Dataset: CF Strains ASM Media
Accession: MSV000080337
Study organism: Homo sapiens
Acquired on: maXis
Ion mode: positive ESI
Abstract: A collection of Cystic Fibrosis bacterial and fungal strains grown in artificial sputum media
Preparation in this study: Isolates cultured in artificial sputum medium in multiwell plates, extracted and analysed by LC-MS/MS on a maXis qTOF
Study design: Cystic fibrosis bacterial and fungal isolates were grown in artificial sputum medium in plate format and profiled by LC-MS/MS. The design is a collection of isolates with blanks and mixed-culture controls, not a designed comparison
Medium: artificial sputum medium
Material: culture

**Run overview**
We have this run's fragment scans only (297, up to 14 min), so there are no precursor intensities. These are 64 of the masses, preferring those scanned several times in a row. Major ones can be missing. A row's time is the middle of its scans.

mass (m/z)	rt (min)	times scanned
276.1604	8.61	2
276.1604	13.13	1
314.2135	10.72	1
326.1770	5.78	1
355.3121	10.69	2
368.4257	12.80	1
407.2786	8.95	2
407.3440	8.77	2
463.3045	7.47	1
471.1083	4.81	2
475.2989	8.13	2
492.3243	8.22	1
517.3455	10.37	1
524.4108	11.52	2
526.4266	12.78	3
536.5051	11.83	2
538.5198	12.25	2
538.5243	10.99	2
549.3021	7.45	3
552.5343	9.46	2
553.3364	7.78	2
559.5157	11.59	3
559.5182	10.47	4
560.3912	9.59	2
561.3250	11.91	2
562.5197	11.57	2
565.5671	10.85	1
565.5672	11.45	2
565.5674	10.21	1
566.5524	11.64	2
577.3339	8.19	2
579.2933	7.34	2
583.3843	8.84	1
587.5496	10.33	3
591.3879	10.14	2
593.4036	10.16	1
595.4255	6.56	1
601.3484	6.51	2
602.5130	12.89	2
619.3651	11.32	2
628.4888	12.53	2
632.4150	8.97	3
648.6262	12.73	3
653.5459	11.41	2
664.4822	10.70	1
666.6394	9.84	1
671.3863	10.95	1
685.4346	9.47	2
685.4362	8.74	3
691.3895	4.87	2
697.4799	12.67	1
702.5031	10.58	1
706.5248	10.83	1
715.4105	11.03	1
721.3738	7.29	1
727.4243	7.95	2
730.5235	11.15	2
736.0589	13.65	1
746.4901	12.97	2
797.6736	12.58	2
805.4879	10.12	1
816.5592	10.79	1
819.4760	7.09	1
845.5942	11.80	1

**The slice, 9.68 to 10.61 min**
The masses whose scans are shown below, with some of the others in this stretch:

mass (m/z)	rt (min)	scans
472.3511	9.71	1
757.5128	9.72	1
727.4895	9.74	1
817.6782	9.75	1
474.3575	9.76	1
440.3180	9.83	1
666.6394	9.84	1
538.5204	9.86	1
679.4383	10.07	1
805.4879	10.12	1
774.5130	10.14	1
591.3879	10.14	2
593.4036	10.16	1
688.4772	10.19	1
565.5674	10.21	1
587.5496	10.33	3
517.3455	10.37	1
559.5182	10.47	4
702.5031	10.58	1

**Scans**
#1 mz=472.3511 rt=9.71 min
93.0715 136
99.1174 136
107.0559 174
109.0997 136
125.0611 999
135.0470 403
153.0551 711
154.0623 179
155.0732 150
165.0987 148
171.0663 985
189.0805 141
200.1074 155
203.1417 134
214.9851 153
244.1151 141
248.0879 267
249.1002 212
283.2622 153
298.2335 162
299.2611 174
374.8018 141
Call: By mass alone: 125.0611 C7H9O2+, 99.1174 C7H15+. Formula: undetermined. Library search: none.

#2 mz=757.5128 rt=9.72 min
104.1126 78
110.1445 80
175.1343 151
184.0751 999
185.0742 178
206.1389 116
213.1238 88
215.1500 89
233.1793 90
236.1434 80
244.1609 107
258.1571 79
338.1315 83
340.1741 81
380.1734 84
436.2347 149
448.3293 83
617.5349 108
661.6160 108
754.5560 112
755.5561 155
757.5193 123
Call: Tentatively the lipid LPS 34:5 (C40H70NO9P, [M+NH4]+). Confidence 0.57.
Peaks: 757.5193: C40H74N2O9P+ (precursor) | 340.1741: C17H26NO6+ | 236.1434: C17H18N+ | 206.1389: C9H20NO4+ | 184.0751: C12H10NO+ | 175.1343: C9H19O3+

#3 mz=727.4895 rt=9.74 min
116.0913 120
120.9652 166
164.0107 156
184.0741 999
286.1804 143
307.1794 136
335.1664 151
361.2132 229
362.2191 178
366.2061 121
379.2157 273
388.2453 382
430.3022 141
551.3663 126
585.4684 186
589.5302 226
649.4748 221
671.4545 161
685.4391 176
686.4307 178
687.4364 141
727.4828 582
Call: Precursor loses C3H6 to 685.4391. Formula: undetermined. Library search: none.

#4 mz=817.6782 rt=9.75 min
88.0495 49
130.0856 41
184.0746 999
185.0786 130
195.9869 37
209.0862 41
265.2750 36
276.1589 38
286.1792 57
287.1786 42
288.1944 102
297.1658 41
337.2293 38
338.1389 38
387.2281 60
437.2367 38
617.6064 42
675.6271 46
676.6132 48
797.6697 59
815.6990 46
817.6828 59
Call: Ion formula probably C46H94N2O7P+. Confidence 0.74.
Peaks: 817.6828: C46H94N2O7P+ (precursor) | 288.1944: C18H26NO2+ | 130.0856: C6H12NO2+

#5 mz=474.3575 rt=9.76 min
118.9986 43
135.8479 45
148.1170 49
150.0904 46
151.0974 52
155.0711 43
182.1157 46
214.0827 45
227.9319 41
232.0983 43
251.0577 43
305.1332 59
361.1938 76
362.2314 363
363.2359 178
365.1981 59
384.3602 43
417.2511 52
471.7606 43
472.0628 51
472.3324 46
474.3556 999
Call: Ion formula probably C29H48NO4+.

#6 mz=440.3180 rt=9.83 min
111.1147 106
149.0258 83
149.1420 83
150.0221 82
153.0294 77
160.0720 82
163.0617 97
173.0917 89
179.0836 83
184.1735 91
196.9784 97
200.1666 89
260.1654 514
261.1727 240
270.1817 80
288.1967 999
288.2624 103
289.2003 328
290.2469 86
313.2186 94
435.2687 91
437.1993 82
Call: Ion formula probably C28H42NO3+. Confidence 0.66.
Peaks: 313.2186: C21H29O2+ | 290.2469: C19H32NO+ | 288.1967: C18H26NO2+ | 260.1654: C16H22NO2+

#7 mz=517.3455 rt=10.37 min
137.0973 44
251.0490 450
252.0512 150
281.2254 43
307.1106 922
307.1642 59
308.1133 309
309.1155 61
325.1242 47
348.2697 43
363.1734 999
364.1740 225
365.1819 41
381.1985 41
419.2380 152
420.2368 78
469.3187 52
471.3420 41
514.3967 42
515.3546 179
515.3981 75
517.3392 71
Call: Ion C31H50O4P+, likely [M+H]+ of C31H49O4P; structure open. Confidence 0.91. Likely class: Organic phosphoric acids and derivatives.
Peaks: 517.3392: C31H50O4P+ (precursor) | 419.2380: C24H36O4P+ (loss of C7H14) | 363.1734: C20H28O4P+ | 307.1106: C16H20O4P+ | 137.0973: C9H13O+
Structure candidates for C31H49O4P [M+H]+, most likely first: CC(C)OP(=O)(Oc1ccc(C(C)(C)C)cc1C(C)(C)C)Oc1ccc(C(C)(C)C)cc1C(C)(C)C (in silico), p=0.14 | CCCOP(=O)(Oc1ccc(C(C)(C)C)cc1C(C)(C)C)Oc1ccc(C(C)(C)C)cc1C(C)(C)C (in silico), p=0.06 | none of these, p=0.80

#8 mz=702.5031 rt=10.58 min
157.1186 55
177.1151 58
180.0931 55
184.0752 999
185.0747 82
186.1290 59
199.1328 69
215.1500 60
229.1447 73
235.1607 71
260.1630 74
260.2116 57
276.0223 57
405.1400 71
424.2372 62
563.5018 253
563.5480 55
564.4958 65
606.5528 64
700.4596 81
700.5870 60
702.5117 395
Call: [M+H]+ of PC 30:2, C38H72NO8P (rule-based lipid annotation).
Peaks: 702.5117: C38H73NO8P+ (precursor) | 564.4958: C35H66NO4+ | 563.5018: C36H67O4+ | 260.1630: C16H22NO2+ | 229.1447: C12H21O4+ | 199.1328: C11H19O3+ | 186.1290: C13H16N+ | 184.0752: C12H10NO+

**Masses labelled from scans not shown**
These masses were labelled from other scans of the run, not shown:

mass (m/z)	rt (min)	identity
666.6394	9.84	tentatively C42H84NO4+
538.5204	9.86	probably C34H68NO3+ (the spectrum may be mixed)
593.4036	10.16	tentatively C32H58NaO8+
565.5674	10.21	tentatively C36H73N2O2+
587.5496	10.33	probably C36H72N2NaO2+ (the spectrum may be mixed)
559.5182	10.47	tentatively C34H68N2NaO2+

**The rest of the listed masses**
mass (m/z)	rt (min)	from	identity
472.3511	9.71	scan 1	no label
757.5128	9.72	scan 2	tentatively LPS 34:5, C40H70NO9P [M+NH4]+
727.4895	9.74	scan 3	no label
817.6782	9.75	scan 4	tentatively C46H94N2O7P+
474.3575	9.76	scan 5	tentatively C29H48NO4+
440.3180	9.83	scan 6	tentatively C28H42NO3+
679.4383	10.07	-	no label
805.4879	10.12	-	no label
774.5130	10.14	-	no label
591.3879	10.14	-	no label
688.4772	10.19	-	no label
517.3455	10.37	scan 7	probably C31H49O4P [M+H]+
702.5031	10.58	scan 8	PC 30:2, C38H72NO8P [M+H]+